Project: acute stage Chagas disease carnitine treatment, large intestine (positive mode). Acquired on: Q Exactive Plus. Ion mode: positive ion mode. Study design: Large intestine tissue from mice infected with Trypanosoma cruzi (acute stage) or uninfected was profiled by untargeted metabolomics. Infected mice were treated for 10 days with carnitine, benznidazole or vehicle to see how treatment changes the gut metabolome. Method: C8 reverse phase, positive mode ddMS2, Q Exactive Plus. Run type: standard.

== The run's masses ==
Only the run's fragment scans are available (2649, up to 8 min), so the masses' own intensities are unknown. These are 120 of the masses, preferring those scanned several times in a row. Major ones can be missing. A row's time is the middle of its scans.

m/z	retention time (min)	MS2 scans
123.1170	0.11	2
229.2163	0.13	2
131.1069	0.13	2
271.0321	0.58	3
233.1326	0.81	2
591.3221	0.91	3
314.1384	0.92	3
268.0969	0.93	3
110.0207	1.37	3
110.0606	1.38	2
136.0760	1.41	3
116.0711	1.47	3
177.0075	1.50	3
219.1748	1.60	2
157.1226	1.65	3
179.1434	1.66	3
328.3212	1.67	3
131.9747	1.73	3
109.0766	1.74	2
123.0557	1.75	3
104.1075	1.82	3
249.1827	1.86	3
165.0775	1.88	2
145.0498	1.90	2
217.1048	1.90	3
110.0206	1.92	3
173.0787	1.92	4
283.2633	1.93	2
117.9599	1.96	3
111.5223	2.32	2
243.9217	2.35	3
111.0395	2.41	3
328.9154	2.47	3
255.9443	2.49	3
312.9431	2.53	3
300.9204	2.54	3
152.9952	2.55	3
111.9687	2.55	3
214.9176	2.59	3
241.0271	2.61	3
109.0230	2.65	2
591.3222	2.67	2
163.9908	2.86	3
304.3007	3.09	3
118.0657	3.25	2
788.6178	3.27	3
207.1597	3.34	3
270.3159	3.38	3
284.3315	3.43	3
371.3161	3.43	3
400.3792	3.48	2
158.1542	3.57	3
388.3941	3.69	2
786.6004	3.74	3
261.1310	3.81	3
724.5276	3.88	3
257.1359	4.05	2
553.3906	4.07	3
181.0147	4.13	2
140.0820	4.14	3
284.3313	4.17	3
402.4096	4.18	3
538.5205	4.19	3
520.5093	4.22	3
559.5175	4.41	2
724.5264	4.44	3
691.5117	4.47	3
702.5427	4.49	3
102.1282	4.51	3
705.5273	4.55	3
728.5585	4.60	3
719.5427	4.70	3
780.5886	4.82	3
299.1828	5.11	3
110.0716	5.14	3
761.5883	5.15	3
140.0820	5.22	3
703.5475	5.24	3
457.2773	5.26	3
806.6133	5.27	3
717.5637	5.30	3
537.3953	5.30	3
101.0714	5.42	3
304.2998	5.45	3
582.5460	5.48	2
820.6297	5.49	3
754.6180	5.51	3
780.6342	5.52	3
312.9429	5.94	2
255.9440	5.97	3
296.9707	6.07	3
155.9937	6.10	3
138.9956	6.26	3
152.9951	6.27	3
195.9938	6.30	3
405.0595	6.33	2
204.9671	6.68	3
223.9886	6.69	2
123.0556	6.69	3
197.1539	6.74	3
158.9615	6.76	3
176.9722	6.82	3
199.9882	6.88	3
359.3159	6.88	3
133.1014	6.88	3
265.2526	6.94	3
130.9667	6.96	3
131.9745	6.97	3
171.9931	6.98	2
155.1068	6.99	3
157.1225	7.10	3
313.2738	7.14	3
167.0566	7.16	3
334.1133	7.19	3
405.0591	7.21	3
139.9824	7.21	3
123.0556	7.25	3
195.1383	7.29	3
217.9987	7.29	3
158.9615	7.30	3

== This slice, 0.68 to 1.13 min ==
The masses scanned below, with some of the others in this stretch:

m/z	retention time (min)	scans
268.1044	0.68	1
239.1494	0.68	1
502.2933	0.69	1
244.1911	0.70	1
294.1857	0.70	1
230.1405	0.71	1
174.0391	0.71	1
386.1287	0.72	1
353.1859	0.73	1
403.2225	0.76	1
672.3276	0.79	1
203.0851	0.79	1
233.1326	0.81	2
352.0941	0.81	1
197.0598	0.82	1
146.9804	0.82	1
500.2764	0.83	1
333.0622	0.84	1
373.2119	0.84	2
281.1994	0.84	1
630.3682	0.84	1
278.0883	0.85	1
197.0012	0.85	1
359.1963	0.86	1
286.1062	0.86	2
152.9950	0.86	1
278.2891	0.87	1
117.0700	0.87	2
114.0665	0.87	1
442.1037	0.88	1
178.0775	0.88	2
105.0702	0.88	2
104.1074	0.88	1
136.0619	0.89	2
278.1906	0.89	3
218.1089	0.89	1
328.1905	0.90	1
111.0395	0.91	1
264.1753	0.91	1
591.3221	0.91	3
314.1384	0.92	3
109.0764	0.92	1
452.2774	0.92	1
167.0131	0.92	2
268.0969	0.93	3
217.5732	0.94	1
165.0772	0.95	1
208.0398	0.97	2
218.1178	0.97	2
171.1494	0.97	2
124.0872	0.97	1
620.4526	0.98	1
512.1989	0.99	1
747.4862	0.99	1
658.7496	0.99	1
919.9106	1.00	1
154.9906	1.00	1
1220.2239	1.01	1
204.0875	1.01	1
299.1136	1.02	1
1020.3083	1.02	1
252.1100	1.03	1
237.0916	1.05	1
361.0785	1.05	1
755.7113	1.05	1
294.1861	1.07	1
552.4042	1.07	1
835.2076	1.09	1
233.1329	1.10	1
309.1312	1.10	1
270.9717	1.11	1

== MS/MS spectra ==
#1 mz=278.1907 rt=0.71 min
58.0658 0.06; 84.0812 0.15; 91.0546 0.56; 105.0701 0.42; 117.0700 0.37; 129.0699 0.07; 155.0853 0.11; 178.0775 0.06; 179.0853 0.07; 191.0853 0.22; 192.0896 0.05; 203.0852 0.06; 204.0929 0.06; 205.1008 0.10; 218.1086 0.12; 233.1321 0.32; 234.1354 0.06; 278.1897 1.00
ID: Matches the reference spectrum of Amitriptyline. Formula C20H23N, ion [M+H]+, structure CN(C)CCC=C1c2ccccc2CCc2ccccc21.
Peaks:
  m/z 278.1897 C20H24N+ precursor
  m/z 233.1321 C18H17+ (C2H7N lost)
  m/z 218.1086 C17H14+•
  m/z 205.1008 C16H13+ from *C=C1c2ccccc2CCc2ccccc21
  m/z 204.0929 C16H12+•
  m/z 191.0853 C15H11+ (C5H13N lost)
  m/z 179.0853 C14H11+ (C6H13N lost)
  m/z 178.0775 C14H10+•
  m/z 155.0853 C12H11+
  m/z 129.0699 C10H9+
  m/z 117.0700 C9H9+
  m/z 105.0701 C8H9+
  m/z 91.0546 C7H7+ benzyl/tropylium
  m/z 84.0812 C5H10N+
  m/z 58.0658 C3H8N+ dimethyliminium

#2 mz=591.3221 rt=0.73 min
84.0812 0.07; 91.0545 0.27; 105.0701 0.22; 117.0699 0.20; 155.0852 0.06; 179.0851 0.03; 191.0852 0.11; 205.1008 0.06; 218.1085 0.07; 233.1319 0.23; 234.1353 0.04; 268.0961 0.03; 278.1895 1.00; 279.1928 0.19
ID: Best ion formula, uncertain: C38H43N2O4+. Estimated probability 0.71.
Peaks:
  m/z 278.1895 C20H24N+
  m/z 233.1319 C18H17+
  m/z 205.1008 C16H13+
  m/z 191.0852 C15H11+
  m/z 155.0852 C12H11+
  m/z 117.0699 C9H9+
  m/z 105.0701 C8H9+
  m/z 91.0545 C7H7+
  m/z 84.0812 C5H10N+

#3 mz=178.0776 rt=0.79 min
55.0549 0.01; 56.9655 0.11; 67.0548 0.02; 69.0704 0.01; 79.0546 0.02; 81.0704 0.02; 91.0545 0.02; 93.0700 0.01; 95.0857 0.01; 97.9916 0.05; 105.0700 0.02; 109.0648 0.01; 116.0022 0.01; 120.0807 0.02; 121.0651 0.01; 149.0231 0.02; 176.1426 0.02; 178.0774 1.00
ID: Unassigned.

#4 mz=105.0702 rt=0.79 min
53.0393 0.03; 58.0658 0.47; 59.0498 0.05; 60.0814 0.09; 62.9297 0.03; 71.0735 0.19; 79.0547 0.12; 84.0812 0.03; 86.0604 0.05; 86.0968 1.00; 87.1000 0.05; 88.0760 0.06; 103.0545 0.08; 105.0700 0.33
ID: Small ions: 103.0545 C8H7+, 79.0547 C6H7+.

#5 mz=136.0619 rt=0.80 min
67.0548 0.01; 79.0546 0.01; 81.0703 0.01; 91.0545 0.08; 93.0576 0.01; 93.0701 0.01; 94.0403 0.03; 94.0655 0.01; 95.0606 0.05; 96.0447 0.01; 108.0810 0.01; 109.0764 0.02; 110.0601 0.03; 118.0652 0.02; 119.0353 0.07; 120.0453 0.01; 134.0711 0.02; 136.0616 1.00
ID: Best ion formula, uncertain: C5H6N5+.

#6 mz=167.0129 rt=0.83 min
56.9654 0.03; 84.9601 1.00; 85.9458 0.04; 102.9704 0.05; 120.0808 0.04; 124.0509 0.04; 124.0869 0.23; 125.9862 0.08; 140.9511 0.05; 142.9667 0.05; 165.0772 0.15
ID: Reads as inorganic or metal-containing ion. A better scan would help confirm this. Estimated probability 0.78.

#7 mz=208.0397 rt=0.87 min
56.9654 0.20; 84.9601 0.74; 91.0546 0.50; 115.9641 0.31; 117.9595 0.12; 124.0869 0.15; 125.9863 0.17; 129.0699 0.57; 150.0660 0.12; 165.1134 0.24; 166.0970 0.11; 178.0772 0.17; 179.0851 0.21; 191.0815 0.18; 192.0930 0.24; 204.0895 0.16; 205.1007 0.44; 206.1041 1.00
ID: Small ions: 129.0699 C10H9+.

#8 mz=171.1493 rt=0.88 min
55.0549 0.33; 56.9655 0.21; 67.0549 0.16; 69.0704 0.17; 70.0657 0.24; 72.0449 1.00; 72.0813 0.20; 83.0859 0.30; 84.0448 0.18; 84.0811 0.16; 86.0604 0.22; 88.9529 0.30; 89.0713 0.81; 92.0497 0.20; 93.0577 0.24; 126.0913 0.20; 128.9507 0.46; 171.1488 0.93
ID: C9H19N2O+; most likely C9H18N2O as [M+H]+. No structure assigned. Estimated probability 0.82.
Peaks:
  m/z 171.1488 C9H19N2O+ precursor
  m/z 126.0913 C7H12NO+ (C2H7N lost)
  m/z 93.0577 C6H7N+•
  m/z 92.0497 C6H6N+
  m/z 89.0713 C3H9N2O+ (C6H10 lost)
  m/z 86.0604 C4H8NO+ (C5H11N lost)
  m/z 84.0811 C5H10N+ (C4H9NO lost)
  m/z 84.0448 C4H6NO+ (C5H13N lost)
  m/z 83.0859 C6H11+ (C3H8N2O lost)
  m/z 72.0813 C4H10N+ (C5H9NO lost)
  m/z 72.0449 C3H6NO+ (C6H13N lost)
  m/z 70.0657 C4H8N+
  m/z 69.0704 C5H9+
  m/z 67.0549 C5H7+
  m/z 55.0549 C4H7+

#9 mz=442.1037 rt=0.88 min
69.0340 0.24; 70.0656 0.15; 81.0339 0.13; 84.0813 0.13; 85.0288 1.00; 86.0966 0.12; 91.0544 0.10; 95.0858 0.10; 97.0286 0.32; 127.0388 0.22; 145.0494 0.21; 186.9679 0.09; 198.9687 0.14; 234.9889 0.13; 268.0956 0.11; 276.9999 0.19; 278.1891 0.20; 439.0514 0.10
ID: Small ions: 97.0286 C5H5O2+, 95.0858 C7H11+, 91.0544 C7H7+, 86.0966 C5H12N+, 85.0288 C4H5O2+, 84.0813 C5H10N+, 81.0339 C5H5O+, 70.0656 C4H8N+, 69.0340 C4H5O+.

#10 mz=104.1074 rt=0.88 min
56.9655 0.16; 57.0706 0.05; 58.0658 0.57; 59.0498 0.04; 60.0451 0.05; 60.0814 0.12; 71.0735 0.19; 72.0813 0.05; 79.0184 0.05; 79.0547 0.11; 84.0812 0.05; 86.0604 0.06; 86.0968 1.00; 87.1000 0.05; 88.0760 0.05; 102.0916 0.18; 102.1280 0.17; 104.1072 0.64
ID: Composition C5H14NO+; not identified further. Estimated probability 0.92.
Peaks:
  m/z 104.1072 C5H14NO+ precursor
  m/z 88.0760 C4H10NO+ (CH4 lost)
  m/z 86.0968 C5H12N+ (H2O lost)
  m/z 72.0813 C4H10N+ (CH4O lost)
  m/z 60.0814 C3H10N+ (C2H4O lost)
  m/z 60.0451 C2H6NO+ (C3H8 lost)
  m/z 59.0498 C3H7O+ (C2H7N lost)
  m/z 58.0658 C3H8N+ (C2H6O lost)
  m/z 57.0706 C4H9+ (CH5NO lost)

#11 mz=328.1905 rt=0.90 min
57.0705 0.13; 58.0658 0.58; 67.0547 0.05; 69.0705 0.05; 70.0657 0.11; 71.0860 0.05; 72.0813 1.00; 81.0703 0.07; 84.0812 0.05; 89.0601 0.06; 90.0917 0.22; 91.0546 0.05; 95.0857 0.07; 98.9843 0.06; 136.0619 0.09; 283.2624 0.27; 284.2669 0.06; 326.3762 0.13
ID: Best ion formula, uncertain: C20H26NO3+. Estimated probability 0.86.
Peaks:
  m/z 95.0857 C7H11+
  m/z 91.0546 C7H7+
  m/z 90.0917 C4H12NO+
  m/z 84.0812 C5H10N+
  m/z 81.0703 C6H9+
  m/z 72.0813 C4H10N+
  m/z 71.0860 C5H11+
  m/z 70.0657 C4H8N+
  m/z 69.0705 C5H9+
  m/z 67.0547 C5H7+
  m/z 58.0658 C3H8N+
  m/z 57.0705 C4H9+

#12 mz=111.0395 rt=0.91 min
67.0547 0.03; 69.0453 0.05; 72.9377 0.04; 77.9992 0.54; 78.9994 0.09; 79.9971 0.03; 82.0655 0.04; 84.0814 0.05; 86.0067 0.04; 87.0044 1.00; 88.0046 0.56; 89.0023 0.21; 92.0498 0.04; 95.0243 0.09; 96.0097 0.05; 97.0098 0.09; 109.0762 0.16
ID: Unassigned.

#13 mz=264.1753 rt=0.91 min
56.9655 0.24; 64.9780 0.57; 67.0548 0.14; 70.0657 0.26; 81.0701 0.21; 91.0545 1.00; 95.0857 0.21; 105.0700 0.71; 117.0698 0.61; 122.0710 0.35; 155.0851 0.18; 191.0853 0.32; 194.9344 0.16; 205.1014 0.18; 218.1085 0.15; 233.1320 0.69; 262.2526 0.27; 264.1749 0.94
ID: Likely Nortriptyline, CNCCC=C1c2ccccc2CCc2ccccc21 (C19H21N, [M+H]+). Estimated probability 0.74.
Structure candidates for C19H21N [M+H]+, most likely first:
  0.74 Nortriptyline, CNCCC=C1c2ccccc2CCc2ccccc21
  0.05 CN1CCCC12c1ccccc1CCc1ccccc12
  0.21 not listed
Peaks:
  m/z 264.1749 C19H22N+ precursor
  m/z 233.1320 C18H17+ (CH5N lost)
  m/z 218.1085 C17H14+•
  m/z 205.1014 C16H13+ from *C=C1c2ccccc2CCc2ccccc21
  m/z 191.0853 C15H11+ (C4H11N lost)
  m/z 155.0851 C12H11+
  m/z 117.0698 C9H9+
  m/z 105.0700 C8H9+
  m/z 95.0857 C7H11+
  m/z 91.0545 C7H7+ benzyl/tropylium
  m/z 81.0701 C6H9+
  m/z 70.0657 C4H8N+
  m/z 67.0548 C5H7+

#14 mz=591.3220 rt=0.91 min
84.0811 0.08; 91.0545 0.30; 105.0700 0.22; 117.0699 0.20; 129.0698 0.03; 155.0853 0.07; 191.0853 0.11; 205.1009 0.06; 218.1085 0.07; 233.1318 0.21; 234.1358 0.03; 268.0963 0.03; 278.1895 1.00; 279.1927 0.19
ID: Best ion formula, uncertain: C38H43N2O4+. Estimated probability 0.71.
Peaks:
  m/z 278.1895 C20H24N+
  m/z 233.1318 C18H17+
  m/z 205.1009 C16H13+
  m/z 191.0853 C15H11+
  m/z 155.0853 C12H11+
  m/z 117.0699 C9H9+
  m/z 105.0700 C8H9+
  m/z 91.0545 C7H7+
  m/z 84.0811 C5H10N+

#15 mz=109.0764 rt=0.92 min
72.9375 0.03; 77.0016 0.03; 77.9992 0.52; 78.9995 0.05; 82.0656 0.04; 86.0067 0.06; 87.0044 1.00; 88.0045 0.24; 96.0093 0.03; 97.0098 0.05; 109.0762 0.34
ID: Best ion formula, uncertain: C6H9N2+. The call may need more than this one scan. Much of the strong signal is not assigned to this ion.

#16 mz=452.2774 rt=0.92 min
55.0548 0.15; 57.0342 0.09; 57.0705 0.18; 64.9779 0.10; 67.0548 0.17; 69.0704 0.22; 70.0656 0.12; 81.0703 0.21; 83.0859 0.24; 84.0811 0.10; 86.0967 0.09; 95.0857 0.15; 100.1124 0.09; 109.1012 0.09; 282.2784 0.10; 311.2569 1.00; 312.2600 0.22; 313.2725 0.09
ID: LPE 16:1, C21H42NO7P, [M+H]+; lysophosphatidylethanolamine by its class-specific fragments. Double-bond position and branching are not determined.
Peaks:
  m/z 282.2784 C18H36NO+
  m/z 109.1012 C8H13+
  m/z 100.1124 C6H14N+
  m/z 95.0857 C7H11+
  m/z 84.0811 C5H10N+
  m/z 83.0859 C6H11+
  m/z 81.0703 C6H9+
  m/z 70.0656 C4H8N+
  m/z 69.0704 C5H9+
  m/z 67.0548 C5H7+
  m/z 57.0705 C4H9+
  m/z 57.0342 C3H5O+
  m/z 55.0548 C4H7+

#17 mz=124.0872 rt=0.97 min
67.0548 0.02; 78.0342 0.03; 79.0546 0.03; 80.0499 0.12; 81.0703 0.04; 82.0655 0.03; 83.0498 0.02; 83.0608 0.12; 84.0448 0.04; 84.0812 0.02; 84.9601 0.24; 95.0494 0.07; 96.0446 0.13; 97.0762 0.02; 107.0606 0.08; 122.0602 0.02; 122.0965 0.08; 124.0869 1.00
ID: Composition C6H10N3+; not identified further.

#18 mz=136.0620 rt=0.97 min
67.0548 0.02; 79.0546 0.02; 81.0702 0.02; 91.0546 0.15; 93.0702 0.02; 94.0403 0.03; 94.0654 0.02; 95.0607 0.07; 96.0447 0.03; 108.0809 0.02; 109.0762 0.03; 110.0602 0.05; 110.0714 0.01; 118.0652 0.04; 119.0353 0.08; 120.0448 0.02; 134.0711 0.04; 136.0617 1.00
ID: Best ion formula, uncertain: C5H6N5+.

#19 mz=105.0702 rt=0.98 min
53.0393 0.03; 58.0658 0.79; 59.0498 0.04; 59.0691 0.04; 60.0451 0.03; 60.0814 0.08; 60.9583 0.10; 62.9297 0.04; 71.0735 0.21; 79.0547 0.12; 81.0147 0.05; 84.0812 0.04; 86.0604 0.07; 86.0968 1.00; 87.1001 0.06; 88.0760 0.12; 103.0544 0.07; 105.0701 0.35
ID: Small ions: 103.0544 C8H7+, 79.0547 C6H7+.

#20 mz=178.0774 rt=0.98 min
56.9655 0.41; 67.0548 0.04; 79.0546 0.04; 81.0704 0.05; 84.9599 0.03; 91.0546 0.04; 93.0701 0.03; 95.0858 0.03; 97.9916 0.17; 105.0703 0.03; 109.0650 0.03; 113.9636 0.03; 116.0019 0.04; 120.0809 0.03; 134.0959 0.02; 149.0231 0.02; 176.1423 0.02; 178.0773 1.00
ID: Unknown.

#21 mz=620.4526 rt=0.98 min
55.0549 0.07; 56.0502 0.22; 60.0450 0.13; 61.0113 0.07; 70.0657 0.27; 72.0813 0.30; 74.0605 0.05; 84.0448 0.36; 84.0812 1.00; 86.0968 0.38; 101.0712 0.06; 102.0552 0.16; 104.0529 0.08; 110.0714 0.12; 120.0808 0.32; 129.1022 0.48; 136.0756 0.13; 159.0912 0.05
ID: Small ions: 159.0912 C10H11N2+, 120.0808 C8H10N+, 110.0714 C5H8N3+, 102.0552 C4H8NO2+, 101.0712 C4H9N2O+, 86.0968 C5H12N+, 84.0812 C5H10N+, 84.0448 C4H6NO+, 74.0605 C3H8NO+, 72.0813 C4H10N+, 70.0657 C4H8N+, 60.0450 C2H6NO+, 56.0502 C3H6N+, 55.0549 C4H7+.

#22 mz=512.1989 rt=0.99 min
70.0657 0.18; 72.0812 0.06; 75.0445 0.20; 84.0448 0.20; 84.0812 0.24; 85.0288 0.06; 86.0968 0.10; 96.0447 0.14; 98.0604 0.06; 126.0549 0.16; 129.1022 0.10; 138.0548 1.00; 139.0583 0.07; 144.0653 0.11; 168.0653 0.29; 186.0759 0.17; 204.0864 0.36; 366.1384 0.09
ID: Composition C20H34NO14+; not identified further. Estimated probability 0.95.
Peaks:
  m/z 366.1384 C14H24NO10+
  m/z 204.0864 C8H14NO5+
  m/z 186.0759 C8H12NO4+
  m/z 168.0653 C8H10NO3+
  m/z 144.0653 C6H10NO3+
  m/z 138.0548 C7H8NO2+
  m/z 126.0549 C6H8NO2+
  m/z 98.0604 C5H8NO+
  m/z 96.0447 C5H6NO+
  m/z 86.0968 C5H12N+
  m/z 85.0288 C4H5O2+
  m/z 84.0812 C5H10N+
  m/z 84.0448 C4H6NO+
  m/z 75.0445 C3H7O2+
  m/z 72.0812 C4H10N+
  m/z 70.0657 C4H8N+

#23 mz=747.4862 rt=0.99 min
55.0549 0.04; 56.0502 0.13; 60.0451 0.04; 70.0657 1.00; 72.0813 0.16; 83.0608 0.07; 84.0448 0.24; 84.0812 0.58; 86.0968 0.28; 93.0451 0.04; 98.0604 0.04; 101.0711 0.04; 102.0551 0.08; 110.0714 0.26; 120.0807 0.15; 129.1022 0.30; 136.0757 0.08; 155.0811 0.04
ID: Small ions: 120.0807 C8H10N+, 110.0714 C5H8N3+, 102.0551 C4H8NO2+, 86.0968 C5H12N+, 84.0812 C5H10N+, 84.0448 C4H6NO+, 83.0608 C4H7N2+, 72.0813 C4H10N+, 70.0657 C4H8N+, 56.0502 C3H6N+.

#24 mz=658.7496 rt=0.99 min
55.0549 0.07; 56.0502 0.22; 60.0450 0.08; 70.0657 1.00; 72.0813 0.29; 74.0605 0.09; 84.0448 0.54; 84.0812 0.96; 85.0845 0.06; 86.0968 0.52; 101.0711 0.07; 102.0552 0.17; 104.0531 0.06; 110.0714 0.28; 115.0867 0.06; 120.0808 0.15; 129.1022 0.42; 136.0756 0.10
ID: Small ions: 120.0808 C8H10N+, 115.0867 C5H11N2O+, 110.0714 C5H8N3+, 102.0552 C4H8NO2+, 101.0711 C4H9N2O+, 86.0968 C5H12N+, 84.0812 C5H10N+, 84.0448 C4H6NO+, 74.0605 C3H8NO+, 72.0813 C4H10N+, 70.0657 C4H8N+, 60.0450 C2H6NO+, 56.0502 C3H6N+, 55.0549 C4H7+.

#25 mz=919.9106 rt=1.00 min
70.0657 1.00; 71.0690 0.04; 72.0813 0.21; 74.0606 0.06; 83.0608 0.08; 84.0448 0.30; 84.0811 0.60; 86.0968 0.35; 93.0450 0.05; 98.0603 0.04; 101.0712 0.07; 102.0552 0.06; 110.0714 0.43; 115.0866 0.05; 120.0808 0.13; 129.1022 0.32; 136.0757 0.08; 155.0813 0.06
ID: Small ions: 120.0808 C8H10N+, 115.0866 C5H11N2O+, 110.0714 C5H8N3+, 102.0552 C4H8NO2+, 101.0712 C4H9N2O+, 86.0968 C5H12N+, 84.0811 C5H10N+, 84.0448 C4H6NO+, 83.0608 C4H7N2+, 74.0606 C3H8NO+, 72.0813 C4H10N+, 70.0657 C4H8N+.

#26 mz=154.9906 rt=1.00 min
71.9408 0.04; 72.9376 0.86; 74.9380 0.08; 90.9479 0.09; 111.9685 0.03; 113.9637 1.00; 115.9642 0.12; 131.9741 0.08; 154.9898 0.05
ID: Reads as inorganic or metal-containing ion. Estimated probability 0.80.

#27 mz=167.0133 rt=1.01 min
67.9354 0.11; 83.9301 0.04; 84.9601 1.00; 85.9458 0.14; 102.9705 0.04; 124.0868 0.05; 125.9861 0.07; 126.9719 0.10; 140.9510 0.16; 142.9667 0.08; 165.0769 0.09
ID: Reads as inorganic or metal-containing ion. Estimated probability 0.65.

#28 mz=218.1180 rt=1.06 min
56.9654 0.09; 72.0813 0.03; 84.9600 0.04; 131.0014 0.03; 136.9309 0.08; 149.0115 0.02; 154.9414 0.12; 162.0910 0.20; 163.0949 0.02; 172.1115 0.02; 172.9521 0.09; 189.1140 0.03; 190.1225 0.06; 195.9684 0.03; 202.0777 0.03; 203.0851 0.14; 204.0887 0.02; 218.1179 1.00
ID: C13H16NO2+; most likely C13H15NO2 as [M+H]+. No structure assigned.

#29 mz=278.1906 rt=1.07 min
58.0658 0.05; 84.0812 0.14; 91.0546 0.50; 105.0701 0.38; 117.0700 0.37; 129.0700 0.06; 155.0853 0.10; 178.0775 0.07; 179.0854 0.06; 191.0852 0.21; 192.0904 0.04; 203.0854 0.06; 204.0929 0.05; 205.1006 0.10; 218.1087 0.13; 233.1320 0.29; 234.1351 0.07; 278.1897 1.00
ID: Neutral formula C20H23N ([M+H]+); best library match Amitriptyline, SMILES CN(C)CCC=C1c2ccccc2CCc2ccccc21.
Peaks:
  m/z 278.1897 C20H24N+ precursor
  m/z 233.1320 C18H17+ (C2H7N lost)
  m/z 218.1087 C17H14+•
  m/z 205.1006 C16H13+ from *C=C1c2ccccc2CCc2ccccc21
  m/z 204.0929 C16H12+•
  m/z 191.0852 C15H11+ (C5H13N lost)
  m/z 179.0854 C14H11+ (C6H13N lost)
  m/z 178.0775 C14H10+•
  m/z 155.0853 C12H11+
  m/z 129.0700 C10H9+
  m/z 117.0700 C9H9+
  m/z 105.0701 C8H9+
  m/z 91.0546 C7H7+ benzyl/tropylium
  m/z 84.0812 C5H10N+
  m/z 58.0658 C3H8N+ dimethyliminium

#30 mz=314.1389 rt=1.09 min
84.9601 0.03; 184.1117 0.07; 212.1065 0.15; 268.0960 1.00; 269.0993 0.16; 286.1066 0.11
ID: Coumarin 314, CCOC(=O)c1cc2cc3c4c(c2oc1=O)CCCN4CCC3 or a close isomer (C18H19NO4, [M+H]+). Estimated probability 0.94.
Structure candidates for C18H19NO4 [M+H]+, most likely first:
  0.44 Coumarin 314, CCOC(=O)c1cc2cc3c4c(c2oc1=O)CCCN4CCC3
  0.56 not listed
Peaks:
  m/z 286.1066 C16H16NO4+ (C2H4 lost)
  m/z 268.0960 C16H14NO3+ (C2H6O lost)
  m/z 212.1065 C14H14NO+
  m/z 184.1117 C13H14N+

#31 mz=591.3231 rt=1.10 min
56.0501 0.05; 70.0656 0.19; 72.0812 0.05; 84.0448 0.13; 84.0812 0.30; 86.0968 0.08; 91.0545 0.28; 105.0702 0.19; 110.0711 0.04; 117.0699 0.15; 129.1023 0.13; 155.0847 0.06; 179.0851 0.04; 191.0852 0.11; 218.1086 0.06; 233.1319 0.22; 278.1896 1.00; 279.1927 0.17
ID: Best ion formula, uncertain: C38H43N2O4+. Estimated probability 0.71.
Peaks:
  m/z 278.1896 C20H24N+
  m/z 233.1319 C18H17+
  m/z 191.0852 C15H11+
  m/z 179.0851 C14H11+
  m/z 129.1023 C6H13N2O+
  m/z 117.0699 C9H9+
  m/z 105.0702 C8H9+
  m/z 91.0545 C7H7+
  m/z 86.0968 C5H12N+
  m/z 84.0812 C5H10N+
  m/z 84.0448 C4H6NO+
  m/z 72.0812 C4H10N+
  m/z 70.0656 C4H8N+
  m/z 56.0501 C3H6N+

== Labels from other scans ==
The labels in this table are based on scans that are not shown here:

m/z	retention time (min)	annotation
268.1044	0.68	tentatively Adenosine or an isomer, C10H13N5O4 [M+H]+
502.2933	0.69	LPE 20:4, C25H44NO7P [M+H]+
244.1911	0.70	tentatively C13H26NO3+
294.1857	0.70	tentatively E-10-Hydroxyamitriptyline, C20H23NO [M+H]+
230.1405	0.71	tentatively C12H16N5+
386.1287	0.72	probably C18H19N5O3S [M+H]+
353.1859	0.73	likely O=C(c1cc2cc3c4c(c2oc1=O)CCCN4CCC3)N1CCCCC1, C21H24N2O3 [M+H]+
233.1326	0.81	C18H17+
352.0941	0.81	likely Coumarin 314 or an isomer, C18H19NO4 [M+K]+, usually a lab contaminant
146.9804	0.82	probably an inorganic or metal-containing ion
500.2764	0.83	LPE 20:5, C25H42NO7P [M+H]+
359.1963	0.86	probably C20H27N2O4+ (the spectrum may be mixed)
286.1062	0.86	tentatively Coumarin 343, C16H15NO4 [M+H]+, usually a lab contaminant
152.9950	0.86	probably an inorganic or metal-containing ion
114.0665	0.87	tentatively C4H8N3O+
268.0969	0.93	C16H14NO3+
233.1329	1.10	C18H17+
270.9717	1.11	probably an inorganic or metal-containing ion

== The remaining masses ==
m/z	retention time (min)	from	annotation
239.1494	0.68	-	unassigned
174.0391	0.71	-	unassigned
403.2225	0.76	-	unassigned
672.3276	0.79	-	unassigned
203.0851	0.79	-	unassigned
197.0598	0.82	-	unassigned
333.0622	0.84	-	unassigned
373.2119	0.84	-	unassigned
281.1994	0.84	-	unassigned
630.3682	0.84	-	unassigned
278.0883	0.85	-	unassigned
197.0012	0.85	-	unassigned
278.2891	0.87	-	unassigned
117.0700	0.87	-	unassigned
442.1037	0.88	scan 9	unassigned
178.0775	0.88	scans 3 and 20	unassigned
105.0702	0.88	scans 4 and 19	unassigned
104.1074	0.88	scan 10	C5H14NO+
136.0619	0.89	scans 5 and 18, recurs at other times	tentatively C5H6N5+ (perhaps background, or a peak's tail)
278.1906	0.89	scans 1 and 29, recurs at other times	putatively Amitriptyline, C20H23N [M+H]+ (perhaps background, or a peak's tail)
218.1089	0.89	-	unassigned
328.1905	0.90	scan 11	tentatively C20H26NO3+
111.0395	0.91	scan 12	unassigned
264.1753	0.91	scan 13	likely Nortriptyline, C19H21N [M+H]+
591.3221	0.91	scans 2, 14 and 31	tentatively C38H43N2O4+
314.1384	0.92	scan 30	Coumarin 314 or an isomer, C18H19NO4 [M+H]+, usually a lab contaminant
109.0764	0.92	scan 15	tentatively C6H9N2+ (the spectrum may be mixed)
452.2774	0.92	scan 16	LPE 16:1, C21H42NO7P [M+H]+
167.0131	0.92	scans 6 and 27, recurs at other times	probably an inorganic or metal-containing ion (perhaps background, or a peak's tail)
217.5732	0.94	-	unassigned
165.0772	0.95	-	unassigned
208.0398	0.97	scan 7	unassigned
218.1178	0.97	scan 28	probably C13H15NO2 [M+H]+
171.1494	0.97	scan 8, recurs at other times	probably C9H18N2O [M+H]+ (perhaps background, or a peak's tail)
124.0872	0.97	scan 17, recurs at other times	probably C6H10N3+ (perhaps background, or a peak's tail)
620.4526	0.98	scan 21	unassigned
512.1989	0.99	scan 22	C20H34NO14+
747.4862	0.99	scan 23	unassigned
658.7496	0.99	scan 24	unassigned
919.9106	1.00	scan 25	unassigned
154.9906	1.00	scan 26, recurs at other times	probably an inorganic or metal-containing ion (perhaps background, or a peak's tail)
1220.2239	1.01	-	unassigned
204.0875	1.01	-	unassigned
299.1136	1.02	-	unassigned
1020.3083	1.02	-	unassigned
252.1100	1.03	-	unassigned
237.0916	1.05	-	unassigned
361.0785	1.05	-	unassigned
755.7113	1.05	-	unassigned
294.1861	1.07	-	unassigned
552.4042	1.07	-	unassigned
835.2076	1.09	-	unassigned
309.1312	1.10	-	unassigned